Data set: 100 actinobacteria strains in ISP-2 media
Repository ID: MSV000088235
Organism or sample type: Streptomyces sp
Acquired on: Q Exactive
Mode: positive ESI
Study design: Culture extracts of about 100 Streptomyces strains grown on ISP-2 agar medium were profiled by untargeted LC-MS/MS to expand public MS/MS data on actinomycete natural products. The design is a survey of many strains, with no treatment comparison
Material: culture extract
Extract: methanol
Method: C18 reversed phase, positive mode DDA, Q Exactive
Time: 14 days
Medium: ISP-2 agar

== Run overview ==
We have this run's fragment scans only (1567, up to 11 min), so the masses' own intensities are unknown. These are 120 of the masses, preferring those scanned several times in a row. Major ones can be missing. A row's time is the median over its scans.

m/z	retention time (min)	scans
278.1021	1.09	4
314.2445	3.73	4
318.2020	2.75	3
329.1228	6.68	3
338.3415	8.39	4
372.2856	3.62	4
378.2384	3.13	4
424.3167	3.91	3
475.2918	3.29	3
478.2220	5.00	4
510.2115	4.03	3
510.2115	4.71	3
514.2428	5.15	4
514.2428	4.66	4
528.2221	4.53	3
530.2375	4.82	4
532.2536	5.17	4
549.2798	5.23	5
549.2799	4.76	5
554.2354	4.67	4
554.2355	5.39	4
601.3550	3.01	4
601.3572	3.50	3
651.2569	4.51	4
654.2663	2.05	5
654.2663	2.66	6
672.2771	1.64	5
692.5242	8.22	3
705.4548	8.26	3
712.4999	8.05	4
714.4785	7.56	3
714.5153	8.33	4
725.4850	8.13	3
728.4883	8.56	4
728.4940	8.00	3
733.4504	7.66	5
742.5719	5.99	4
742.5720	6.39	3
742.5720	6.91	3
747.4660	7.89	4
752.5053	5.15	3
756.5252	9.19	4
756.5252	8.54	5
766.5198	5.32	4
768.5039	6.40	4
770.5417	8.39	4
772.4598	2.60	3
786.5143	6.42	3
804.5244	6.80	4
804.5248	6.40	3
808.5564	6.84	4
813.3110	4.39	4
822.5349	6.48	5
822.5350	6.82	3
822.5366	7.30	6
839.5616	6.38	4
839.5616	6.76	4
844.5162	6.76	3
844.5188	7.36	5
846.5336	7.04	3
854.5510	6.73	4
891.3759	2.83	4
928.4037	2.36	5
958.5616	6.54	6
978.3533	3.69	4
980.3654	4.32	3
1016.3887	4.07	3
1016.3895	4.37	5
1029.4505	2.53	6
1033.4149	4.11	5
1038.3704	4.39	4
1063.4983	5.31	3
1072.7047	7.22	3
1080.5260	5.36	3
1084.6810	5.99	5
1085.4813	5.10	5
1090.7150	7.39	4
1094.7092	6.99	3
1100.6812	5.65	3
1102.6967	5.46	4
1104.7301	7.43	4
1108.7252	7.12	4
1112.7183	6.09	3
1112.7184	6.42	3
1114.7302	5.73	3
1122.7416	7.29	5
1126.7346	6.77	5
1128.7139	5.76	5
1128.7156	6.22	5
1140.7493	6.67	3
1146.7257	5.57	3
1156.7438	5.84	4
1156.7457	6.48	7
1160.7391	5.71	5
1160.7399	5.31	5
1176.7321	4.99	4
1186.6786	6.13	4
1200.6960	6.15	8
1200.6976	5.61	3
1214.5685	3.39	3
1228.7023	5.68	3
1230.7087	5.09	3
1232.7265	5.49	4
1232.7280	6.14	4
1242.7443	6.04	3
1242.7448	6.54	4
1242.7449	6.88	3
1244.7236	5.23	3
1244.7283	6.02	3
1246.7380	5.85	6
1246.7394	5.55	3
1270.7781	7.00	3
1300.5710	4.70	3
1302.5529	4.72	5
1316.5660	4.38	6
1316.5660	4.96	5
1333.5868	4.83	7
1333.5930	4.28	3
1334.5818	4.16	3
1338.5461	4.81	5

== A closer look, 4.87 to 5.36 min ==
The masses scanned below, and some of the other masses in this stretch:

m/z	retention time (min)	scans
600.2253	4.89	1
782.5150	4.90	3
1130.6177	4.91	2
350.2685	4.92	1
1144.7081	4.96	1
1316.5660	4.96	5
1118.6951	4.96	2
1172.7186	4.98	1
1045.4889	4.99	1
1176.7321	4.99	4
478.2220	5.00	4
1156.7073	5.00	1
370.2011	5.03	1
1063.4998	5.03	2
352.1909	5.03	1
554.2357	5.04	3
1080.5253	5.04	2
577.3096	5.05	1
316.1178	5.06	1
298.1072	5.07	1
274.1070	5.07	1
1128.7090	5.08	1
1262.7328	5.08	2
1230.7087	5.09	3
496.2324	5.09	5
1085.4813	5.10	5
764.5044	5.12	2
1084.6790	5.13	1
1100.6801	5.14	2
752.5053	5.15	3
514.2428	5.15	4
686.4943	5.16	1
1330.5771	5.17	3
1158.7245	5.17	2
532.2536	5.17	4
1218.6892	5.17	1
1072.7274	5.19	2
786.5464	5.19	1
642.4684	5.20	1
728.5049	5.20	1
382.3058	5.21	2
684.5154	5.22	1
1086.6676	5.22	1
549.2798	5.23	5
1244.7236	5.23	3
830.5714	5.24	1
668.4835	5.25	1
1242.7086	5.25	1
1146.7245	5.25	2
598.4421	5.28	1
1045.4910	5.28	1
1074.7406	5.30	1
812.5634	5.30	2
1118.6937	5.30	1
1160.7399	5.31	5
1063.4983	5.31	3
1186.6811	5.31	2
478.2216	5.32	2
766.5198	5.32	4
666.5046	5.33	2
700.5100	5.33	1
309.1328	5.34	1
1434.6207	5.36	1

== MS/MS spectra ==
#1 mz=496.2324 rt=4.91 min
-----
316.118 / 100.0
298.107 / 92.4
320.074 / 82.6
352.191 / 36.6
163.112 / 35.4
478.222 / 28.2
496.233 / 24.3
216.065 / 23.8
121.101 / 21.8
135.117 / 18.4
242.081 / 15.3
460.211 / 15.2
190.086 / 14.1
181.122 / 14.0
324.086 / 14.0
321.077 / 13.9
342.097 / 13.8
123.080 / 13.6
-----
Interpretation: Likely formula C28H33NO7 ([M+H]+, ion C28H34NO7+).
Possible structures (probability): CCC1C=CC(O)C(C)OC(=O)C(C)=CCC(=O)Nc2cc(O)cc3c2OC(=CC(=O)CC1)C(C)=C3 as [M+H]+ (in silico): 7%; CCC1C=CC(O)C(C)OC(=O)C(C)=CCC(=O)Nc2cc(O)cc3c2OC2(CC1)CC(=O)C(C)C3O2 as [M+H-H2O]+: 6%; CCC1C=CC(C(C)O)OC(=O)C(C)=CCC(=O)Nc2cc(O)cc3c2OC2(CC1)CC(=O)C(C)C3O2 as [M+H-H2O]+: 4%; none of these: 83%
Peak assignments: m/z 121.101 C9H13+; m/z 123.080 C8H11O+; m/z 135.117 C10H15+; m/z 163.112 C11H15O+; m/z 181.122 C11H17O2+; m/z 190.086 C11H12NO2+; m/z 216.065 C12H10NO3+; m/z 242.081 C14H12NO3+; m/z 298.107 C17H16NO4+; m/z 316.118 C17H18NO5+; m/z 324.086 C18H14NO5+; m/z 342.097 C18H16NO6+; m/z 352.191 C22H26NO3+; m/z 460.211 C28H30NO5+ (2 H2O lost); m/z 478.222 C28H32NO6+ (H2O lost); m/z 496.233 precursor

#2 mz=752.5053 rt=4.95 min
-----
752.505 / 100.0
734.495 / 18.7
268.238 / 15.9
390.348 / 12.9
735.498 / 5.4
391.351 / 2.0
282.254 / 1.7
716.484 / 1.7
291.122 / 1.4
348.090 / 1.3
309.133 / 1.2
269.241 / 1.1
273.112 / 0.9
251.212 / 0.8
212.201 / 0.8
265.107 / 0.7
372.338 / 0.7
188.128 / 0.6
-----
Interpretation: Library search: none. Candidate ion formulas, none certain: C40H70N3O10+ 0.30. Precursor loses H2O to 734.495.

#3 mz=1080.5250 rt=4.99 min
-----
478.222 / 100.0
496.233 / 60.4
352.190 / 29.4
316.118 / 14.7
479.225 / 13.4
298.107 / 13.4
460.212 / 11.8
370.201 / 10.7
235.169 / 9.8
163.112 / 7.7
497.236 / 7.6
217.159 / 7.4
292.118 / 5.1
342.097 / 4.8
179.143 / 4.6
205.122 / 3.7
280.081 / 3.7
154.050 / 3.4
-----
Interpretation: The ion is C56H78N3O18+. This ion alone may not settle the call.
Peak assignments: m/z 163.112 C11H15O+; m/z 179.143 C12H19O+; m/z 217.159 C15H21O+; m/z 235.169 C15H23O2+; m/z 292.118 C15H18NO5+; m/z 298.107 C17H16NO4+; m/z 316.118 C17H18NO5+; m/z 342.097 C18H16NO6+; m/z 352.190 C22H26NO3+; m/z 370.201 C22H28NO4+; m/z 460.212 C28H30NO5+; m/z 478.222 C28H32NO6+; m/z 496.233 C28H34NO7+

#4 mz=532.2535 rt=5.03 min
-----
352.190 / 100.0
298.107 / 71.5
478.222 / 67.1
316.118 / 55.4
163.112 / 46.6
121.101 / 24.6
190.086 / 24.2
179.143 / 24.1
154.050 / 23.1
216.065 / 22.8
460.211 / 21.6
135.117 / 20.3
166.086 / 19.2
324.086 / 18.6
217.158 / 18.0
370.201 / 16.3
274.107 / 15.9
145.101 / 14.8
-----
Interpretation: Likely formula C28H37NO9 ([M+H]+, ion C28H38NO9+).
Peak assignments: m/z 121.101 C9H13+; m/z 135.117 C10H15+; m/z 145.101 C11H13+; m/z 154.050 C7H8NO3+; m/z 163.112 C11H15O+; m/z 166.086 C9H12NO2+; m/z 179.143 C12H19O+; m/z 190.086 C11H12NO2+; m/z 216.065 C12H10NO3+; m/z 217.158 C15H21O+; m/z 274.107 C15H16NO4+; m/z 298.107 C17H16NO4+; m/z 316.118 C17H18NO5+; m/z 352.190 C22H26NO3+; m/z 370.201 C22H28NO4+; m/z 460.211 C28H30NO5+; m/z 478.222 C28H32NO6+ (3 H2O lost)

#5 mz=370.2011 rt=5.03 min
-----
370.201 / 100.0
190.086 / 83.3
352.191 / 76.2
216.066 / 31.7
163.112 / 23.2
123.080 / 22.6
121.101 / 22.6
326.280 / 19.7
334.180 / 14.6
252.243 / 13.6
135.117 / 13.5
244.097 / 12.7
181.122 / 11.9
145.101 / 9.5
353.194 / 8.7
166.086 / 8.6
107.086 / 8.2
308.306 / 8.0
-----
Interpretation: The ion is C22H28NO4+.
Peak assignments: m/z 107.086 C8H11+; m/z 121.101 C9H13+; m/z 123.080 C8H11O+; m/z 135.117 C10H15+; m/z 145.101 C11H13+; m/z 163.112 C11H15O+; m/z 166.086 C9H12NO2+; m/z 181.122 C11H17O2+; m/z 190.086 C11H12NO2+; m/z 216.066 C12H10NO3+; m/z 244.097 C14H14NO3+; m/z 334.180 C22H24NO2+ (2 H2O lost); m/z 352.191 C22H26NO3+ (H2O lost); m/z 370.201 precursor

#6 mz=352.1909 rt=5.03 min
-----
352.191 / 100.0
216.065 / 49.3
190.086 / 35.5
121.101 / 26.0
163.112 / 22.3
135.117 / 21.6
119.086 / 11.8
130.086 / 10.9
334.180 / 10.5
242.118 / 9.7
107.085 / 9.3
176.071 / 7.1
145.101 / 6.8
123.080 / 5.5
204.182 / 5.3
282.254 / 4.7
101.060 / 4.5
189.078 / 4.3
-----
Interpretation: Best ion formula, uncertain: C22H26NO3+. This ion alone may not settle the call.
Peak assignments: m/z 101.060 C5H9O2+; m/z 107.085 C8H11+; m/z 119.086 C9H11+; m/z 121.101 C9H13+; m/z 123.080 C8H11O+; m/z 130.086 C6H12NO2+; m/z 135.117 C10H15+; m/z 145.101 C11H13+; m/z 163.112 C11H15O+; m/z 176.071 C10H10NO2+; m/z 190.086 C11H12NO2+; m/z 216.065 C12H10NO3+; m/z 242.118 C15H16NO2+; m/z 334.180 C22H24NO2+ (H2O lost); m/z 352.191 precursor

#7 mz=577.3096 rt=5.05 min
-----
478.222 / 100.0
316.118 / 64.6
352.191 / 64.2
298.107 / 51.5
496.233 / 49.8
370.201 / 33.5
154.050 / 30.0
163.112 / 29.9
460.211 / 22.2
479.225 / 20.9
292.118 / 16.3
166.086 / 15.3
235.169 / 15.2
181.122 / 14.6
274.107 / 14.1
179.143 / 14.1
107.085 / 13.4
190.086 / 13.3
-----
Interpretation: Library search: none. Formula: undetermined. Fragments with one fitting formula: 166.086 C9H12NO2+, 163.112 C11H15O+, 154.050 C7H8NO3+, 107.085 C8H11+.

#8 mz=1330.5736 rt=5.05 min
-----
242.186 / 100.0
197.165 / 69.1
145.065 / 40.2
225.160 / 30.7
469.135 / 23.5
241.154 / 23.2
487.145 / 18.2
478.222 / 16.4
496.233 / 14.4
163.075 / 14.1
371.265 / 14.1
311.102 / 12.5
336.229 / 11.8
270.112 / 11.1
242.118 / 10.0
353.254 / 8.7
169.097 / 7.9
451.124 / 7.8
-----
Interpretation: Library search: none. Formula: undetermined. Fragments with one fitting formula: 169.097 C8H13N2O2+.

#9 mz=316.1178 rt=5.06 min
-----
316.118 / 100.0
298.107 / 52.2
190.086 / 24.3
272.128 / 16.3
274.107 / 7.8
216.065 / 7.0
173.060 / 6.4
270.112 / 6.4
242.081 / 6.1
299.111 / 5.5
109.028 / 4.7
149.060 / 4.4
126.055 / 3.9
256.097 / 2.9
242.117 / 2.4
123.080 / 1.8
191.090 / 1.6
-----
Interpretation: The ion is C17H18NO5+.
Peak assignments: m/z 109.028 C6H5O2+; m/z 126.055 C6H8NO2+; m/z 149.060 C9H9O2+; m/z 173.060 C11H9O2+; m/z 190.086 C11H12NO2+; m/z 216.065 C12H10NO3+; m/z 242.081 C14H12NO3+ (C3H6O2 lost); m/z 242.117 C15H16NO2+ (C2H2O3 lost); m/z 256.097 C15H14NO3+ (C2H4O2 lost); m/z 270.112 C16H16NO3+ (CH2O2 lost); m/z 272.128 C16H18NO3+ (CO2 lost); m/z 274.107 C15H16NO4+ (C2H2O lost); m/z 298.107 C17H16NO4+ (H2O lost); m/z 316.118 precursor

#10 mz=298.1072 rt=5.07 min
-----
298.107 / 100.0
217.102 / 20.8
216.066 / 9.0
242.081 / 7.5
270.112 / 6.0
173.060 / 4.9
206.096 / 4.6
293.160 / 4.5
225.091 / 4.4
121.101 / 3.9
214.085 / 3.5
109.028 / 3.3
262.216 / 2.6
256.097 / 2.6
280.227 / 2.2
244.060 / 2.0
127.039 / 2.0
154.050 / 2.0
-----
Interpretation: Best ion formula, uncertain: C17H16NO4+.
Peak assignments: m/z 109.028 C6H5O2+; m/z 127.039 C6H7O3+; m/z 154.050 C7H8NO3+; m/z 173.060 C11H9O2+; m/z 206.096 C15H12N+ (C2H4O4 lost); m/z 214.085 C13H12NO2+ (C4H4O2 lost); m/z 216.066 C12H10NO3+ (C5H6O lost); m/z 225.091 C15H13O2+ (C2H3NO2 lost); m/z 242.081 C14H12NO3+ (C3H4O lost); m/z 244.060 C13H10NO4+ (C4H6 lost); m/z 256.097 C15H14NO3+ (C2H2O lost); m/z 270.112 C16H16NO3+ (CO lost); m/z 298.107 precursor

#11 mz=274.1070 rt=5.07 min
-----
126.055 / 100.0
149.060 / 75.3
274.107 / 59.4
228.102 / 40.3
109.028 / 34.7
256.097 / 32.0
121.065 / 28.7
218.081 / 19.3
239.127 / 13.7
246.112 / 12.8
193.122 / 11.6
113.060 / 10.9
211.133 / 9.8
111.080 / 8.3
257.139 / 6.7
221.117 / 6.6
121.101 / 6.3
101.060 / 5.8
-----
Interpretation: The ion is C15H16NO4+.
Peak assignments: m/z 101.060 C5H9O2+; m/z 109.028 C6H5O2+; m/z 111.080 C7H11O+; m/z 113.060 C6H9O2+; m/z 121.065 C8H9O+; m/z 121.101 C9H13+; m/z 126.055 C6H8NO2+; m/z 149.060 C9H9O2+; m/z 218.081 C12H12NO3+ (C3H4O lost); m/z 228.102 C14H14NO2+ (CH2O2 lost); m/z 246.112 C14H16NO3+ (CO lost); m/z 256.097 C15H14NO3+ (H2O lost); m/z 274.107 precursor

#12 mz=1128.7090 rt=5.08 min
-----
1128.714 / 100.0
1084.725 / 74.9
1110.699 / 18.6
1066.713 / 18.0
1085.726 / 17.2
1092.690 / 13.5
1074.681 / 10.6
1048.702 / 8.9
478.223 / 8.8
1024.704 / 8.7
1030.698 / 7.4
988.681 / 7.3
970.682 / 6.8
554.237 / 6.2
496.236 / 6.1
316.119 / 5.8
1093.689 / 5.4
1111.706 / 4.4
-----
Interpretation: Best ion formula, uncertain: C58H102N3O18+.
Peak assignments: m/z 970.682 C53H96NO14+; m/z 988.681 C55H94N3O12+; m/z 1024.704 C55H98N3O14+; m/z 1048.702 C57H98N3O14+ (CH4O4 lost); m/z 1066.713 C57H100N3O15+ (CH2O3 lost); m/z 1084.725 C57H102N3O16+ (CO2 lost); m/z 1128.714 precursor

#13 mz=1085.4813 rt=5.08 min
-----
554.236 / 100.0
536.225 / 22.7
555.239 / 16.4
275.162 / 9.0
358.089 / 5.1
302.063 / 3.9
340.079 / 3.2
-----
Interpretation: Appears at about the same time as scan 4, and together they fit one molecule, C28H37NO9, as [M+H]+ there and [2M+Na]+ here. So this ion is probably C56H74N2NaO18+.

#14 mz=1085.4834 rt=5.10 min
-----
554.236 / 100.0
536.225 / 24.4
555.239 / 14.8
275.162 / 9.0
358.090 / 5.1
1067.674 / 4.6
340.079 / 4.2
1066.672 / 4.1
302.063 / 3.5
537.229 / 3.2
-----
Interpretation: Elutes with scan 4, and together they fit one molecule, C28H37NO9, as [M+H]+ there and [2M+Na]+ here. The ion is then C56H74N2NaO18+.

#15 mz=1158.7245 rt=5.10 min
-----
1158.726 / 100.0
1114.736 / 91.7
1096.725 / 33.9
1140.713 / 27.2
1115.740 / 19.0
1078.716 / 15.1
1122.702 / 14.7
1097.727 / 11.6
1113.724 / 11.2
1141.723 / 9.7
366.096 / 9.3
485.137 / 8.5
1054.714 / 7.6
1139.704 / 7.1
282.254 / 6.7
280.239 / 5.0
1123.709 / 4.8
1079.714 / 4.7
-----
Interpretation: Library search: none. Formula: undetermined. Precursor loses H2O to 1140.713, 2 H2O to 1122.702, CO2 to 1114.736.

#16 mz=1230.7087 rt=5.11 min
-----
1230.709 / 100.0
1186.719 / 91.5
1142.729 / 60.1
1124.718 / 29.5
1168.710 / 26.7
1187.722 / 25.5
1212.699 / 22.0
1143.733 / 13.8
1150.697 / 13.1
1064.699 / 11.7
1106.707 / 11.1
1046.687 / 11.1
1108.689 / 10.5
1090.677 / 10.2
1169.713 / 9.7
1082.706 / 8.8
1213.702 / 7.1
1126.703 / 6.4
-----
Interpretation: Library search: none. Formula: undetermined. Precursor loses H2O to 1212.699, CO2 to 1186.719.

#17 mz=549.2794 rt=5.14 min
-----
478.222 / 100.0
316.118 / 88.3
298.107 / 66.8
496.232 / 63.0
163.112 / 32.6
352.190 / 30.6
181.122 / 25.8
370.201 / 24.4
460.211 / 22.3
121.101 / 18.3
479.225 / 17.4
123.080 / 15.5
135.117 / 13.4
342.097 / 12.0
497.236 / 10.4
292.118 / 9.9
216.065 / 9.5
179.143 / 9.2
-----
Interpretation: Elutes with scan 4, and the two masses fit one molecule, C28H37NO9, as [M+H]+ there and [M+NH4]+ here. That would make the ion C28H41N2O9+.
Peak assignments: m/z 121.101 C9H13+; m/z 123.080 C8H11O+; m/z 135.117 C10H15+; m/z 163.112 C11H15O+; m/z 179.143 C12H19O+; m/z 181.122 C11H17O2+; m/z 216.065 C12H10NO3+; m/z 292.118 C15H18NO5+; m/z 298.107 C17H16NO4+; m/z 316.118 C17H18NO5+; m/z 352.190 C22H26NO3+; m/z 370.201 C22H28NO4+; m/z 460.211 C28H30NO5+; m/z 478.222 C28H32NO6+; m/z 496.232 C28H34NO7+ (2 H2O + NH3 lost)

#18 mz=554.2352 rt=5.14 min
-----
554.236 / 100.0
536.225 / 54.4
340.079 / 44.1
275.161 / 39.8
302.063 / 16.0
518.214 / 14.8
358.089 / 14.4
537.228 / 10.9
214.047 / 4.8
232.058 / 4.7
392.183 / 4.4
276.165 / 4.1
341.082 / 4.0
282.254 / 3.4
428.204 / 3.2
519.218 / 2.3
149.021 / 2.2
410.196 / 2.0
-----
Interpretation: Likely formula C28H37NO9 ([M+Na]+, ion C28H37NNaO9+).
Peak assignments: m/z 149.021 C6H6NaO3+; m/z 214.047 C10H9NNaO3+; m/z 232.058 C10H11NNaO4+; m/z 275.161 C15H24NaO3+; m/z 302.063 C13H13NNaO6+; m/z 340.079 C16H15NNaO6+; m/z 358.089 C16H17NNaO7+; m/z 392.183 C22H27NNaO4+; m/z 428.204 C22H31NNaO6+; m/z 536.225 C28H35NNaO8+ (H2O lost); m/z 554.236 precursor

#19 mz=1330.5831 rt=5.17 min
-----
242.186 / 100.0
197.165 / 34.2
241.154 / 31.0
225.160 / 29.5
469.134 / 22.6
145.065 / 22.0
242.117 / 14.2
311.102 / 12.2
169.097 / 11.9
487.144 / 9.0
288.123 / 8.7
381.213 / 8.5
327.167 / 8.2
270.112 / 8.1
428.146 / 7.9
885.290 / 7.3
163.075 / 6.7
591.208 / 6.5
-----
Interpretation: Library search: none. Formula: undetermined. Fragments with one fitting formula: 169.097 C8H13N2O2+.

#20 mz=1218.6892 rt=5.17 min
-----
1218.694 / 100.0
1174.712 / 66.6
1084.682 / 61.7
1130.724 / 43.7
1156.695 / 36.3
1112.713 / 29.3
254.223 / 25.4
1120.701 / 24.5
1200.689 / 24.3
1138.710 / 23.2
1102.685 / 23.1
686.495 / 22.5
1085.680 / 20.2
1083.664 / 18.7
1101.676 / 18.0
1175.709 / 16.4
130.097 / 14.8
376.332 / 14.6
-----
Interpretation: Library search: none. Formula: undetermined. Fragments with one fitting formula: 130.097 C5H12N3O+.

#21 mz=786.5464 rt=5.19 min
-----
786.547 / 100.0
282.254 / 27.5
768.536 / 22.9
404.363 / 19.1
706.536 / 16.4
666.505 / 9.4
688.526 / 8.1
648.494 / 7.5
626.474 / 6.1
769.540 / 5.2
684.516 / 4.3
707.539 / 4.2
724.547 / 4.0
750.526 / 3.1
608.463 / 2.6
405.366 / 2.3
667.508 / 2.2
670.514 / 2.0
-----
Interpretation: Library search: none. Formula: undetermined. Precursor loses H2O to 768.536, 2 H2O to 750.526.

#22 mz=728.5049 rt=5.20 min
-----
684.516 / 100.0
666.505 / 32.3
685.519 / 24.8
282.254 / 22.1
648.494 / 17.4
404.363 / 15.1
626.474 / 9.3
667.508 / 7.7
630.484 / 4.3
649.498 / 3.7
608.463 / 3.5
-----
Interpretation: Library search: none. Candidate ion formulas, none certain: C38H70N3O10+ 0.13. Precursor loses CO2 to 684.516.

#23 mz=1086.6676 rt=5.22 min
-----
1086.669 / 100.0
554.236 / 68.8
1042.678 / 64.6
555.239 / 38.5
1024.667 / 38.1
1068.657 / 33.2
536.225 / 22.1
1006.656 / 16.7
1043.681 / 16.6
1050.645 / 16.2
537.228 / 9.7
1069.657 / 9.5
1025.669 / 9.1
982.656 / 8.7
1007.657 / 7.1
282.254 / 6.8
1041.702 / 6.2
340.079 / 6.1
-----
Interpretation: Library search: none. Formula: undetermined. Precursor loses H2O to 1068.657, 2 H2O to 1050.645, CO2 to 1042.678.

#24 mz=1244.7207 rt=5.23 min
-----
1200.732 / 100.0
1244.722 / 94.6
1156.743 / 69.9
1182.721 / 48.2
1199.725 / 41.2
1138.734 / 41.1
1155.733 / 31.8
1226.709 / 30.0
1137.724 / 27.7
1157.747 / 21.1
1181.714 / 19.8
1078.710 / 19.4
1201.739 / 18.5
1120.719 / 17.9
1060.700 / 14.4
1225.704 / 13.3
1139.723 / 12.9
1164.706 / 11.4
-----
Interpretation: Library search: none. Formula: undetermined. Precursor loses H2O to 1226.709, CO2 to 1200.732.

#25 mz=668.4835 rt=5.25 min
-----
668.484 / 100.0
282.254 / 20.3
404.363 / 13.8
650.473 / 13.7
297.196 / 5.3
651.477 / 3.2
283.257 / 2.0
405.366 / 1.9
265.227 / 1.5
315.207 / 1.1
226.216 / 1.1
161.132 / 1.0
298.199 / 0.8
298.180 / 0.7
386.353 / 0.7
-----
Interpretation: Ion C36H66N3O8+; neutral C36H65N3O8, RDBE 6; structure open.
Peak assignments: m/z 161.132 C12H17+; m/z 226.216 C14H28NO+; m/z 265.227 C16H29N2O+; m/z 282.254 C16H32N3O+; m/z 297.196 C19H25N2O+; m/z 315.207 C19H27N2O2+; m/z 404.363 C25H46N3O+; m/z 650.473 C36H64N3O7+ (H2O lost); m/z 668.484 precursor

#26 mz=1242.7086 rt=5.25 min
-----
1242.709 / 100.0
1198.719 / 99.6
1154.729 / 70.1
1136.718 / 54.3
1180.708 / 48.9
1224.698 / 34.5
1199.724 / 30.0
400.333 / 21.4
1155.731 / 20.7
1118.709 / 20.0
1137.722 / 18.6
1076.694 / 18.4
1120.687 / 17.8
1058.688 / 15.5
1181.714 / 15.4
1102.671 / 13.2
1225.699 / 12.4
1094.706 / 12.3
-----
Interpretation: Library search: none. Formula: undetermined. Precursor loses H2O to 1224.698, CO2 to 1198.719.

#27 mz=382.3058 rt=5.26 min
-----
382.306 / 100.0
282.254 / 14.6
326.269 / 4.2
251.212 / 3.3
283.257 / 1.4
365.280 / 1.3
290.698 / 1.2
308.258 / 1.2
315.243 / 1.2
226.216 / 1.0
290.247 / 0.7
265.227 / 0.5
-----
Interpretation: Likely formula C21H39N3O3 ([M+H]+, ion C21H40N3O3+).
Peak assignments: m/z 226.216 C14H28NO+; m/z 251.212 C15H27N2O+; m/z 282.254 C16H32N3O+; m/z 290.247 C19H32NO+ (C2H8N2O2 lost); m/z 308.258 C19H34NO2+ (C2H6N2O lost); m/z 315.243 C20H31N2O+; m/z 326.269 C19H36NO3+ (C2H4N2 lost); m/z 365.280 C21H37N2O3+ (NH3 lost); m/z 382.306 precursor

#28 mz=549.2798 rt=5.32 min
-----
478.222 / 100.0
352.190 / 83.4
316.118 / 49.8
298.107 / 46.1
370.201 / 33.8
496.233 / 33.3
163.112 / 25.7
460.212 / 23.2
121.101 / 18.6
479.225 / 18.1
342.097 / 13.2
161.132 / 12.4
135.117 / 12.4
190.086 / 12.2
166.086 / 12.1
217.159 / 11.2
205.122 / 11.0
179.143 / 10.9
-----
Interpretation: This mass peaks at the same time as that of scan 4, and together they fit one molecule, C28H37NO9, as [M+H]+ there and [M+NH4]+ here. So this ion is probably C28H41N2O9+.
Peak assignments: m/z 121.101 C9H13+; m/z 135.117 C10H15+; m/z 161.132 C12H17+; m/z 163.112 C11H15O+; m/z 166.086 C9H12NO2+; m/z 179.143 C12H19O+; m/z 190.086 C11H12NO2+; m/z 205.122 C13H17O2+; m/z 217.159 C15H21O+; m/z 298.107 C17H16NO4+; m/z 316.118 C17H18NO5+; m/z 352.190 C22H26NO3+; m/z 370.201 C22H28NO4+; m/z 460.212 C28H30NO5+; m/z 478.222 C28H32NO6+; m/z 496.233 C28H34NO7+ (2 H2O + NH3 lost)

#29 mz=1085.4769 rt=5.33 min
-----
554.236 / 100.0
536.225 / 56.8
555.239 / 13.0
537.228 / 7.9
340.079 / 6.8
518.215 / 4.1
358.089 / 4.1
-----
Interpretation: This mass peaks at the same time as that of scan 4, and together they fit one molecule, C28H37NO9, as [M+H]+ there and [2M+Na]+ here. The ion is then C56H74N2NaO18+.

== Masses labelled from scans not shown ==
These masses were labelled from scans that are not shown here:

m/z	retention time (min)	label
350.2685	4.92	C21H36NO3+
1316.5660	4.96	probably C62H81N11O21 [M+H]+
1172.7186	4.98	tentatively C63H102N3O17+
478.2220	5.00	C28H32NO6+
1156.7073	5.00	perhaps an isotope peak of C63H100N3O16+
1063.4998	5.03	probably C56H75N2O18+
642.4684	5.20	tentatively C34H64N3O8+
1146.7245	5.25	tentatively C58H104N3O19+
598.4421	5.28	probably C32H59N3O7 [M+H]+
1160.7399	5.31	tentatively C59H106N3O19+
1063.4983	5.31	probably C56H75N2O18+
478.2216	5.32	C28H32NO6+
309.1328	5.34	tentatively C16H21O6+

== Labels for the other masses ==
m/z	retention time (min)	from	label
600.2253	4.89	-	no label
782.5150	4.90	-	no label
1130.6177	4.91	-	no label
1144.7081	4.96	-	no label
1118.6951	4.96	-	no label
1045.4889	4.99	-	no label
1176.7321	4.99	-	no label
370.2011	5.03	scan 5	C22H28NO4+
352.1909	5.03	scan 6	tentatively C22H26NO3+
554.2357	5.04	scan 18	probably C28H37NO9 [M+Na]+
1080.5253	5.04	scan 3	probably C56H78N3O18+
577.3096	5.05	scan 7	no label
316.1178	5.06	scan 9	C17H18NO5+
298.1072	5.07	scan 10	tentatively C17H16NO4+
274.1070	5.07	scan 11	C15H16NO4+
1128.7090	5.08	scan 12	tentatively C58H102N3O18+
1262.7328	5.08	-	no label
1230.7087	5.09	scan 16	no label
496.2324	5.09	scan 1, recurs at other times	probably C28H33NO7 [M+H]+ (perhaps background, or a peak's tail)
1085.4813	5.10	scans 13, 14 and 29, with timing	probably [2M+Na]+ of the molecule that gives 532.2536 (C28H37NO9)
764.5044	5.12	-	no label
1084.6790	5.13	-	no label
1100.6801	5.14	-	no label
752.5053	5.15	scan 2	no label
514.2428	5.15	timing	probably [M+H-H2O]+ of the molecule that gives 532.2536 (C28H37NO9)
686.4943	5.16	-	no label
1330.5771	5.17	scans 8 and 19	no label
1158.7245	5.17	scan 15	no label
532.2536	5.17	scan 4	probably C28H37NO9 [M+H]+
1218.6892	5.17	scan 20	no label
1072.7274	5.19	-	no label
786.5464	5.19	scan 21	no label
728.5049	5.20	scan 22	no label
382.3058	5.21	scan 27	probably C21H39N3O3 [M+H]+
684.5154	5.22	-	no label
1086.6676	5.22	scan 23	no label
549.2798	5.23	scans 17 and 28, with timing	probably [M+NH4]+ of the molecule that gives 532.2536 (C28H37NO9)
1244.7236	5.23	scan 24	no label
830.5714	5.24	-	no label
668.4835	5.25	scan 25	C36H66N3O8+
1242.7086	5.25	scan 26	no label
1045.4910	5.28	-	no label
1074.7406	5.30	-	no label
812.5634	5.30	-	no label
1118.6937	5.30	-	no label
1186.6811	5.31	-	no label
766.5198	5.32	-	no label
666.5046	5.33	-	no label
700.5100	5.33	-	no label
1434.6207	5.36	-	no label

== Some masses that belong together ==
- At 5.17 min, 4 masses probably come from one molecule, C28H37NO9: 532.2536 [M+H]+, 549.2798 [M+NH4]+, 514.2428 [M+H-H2O]+ and 1085.4813 [2M+Na]+.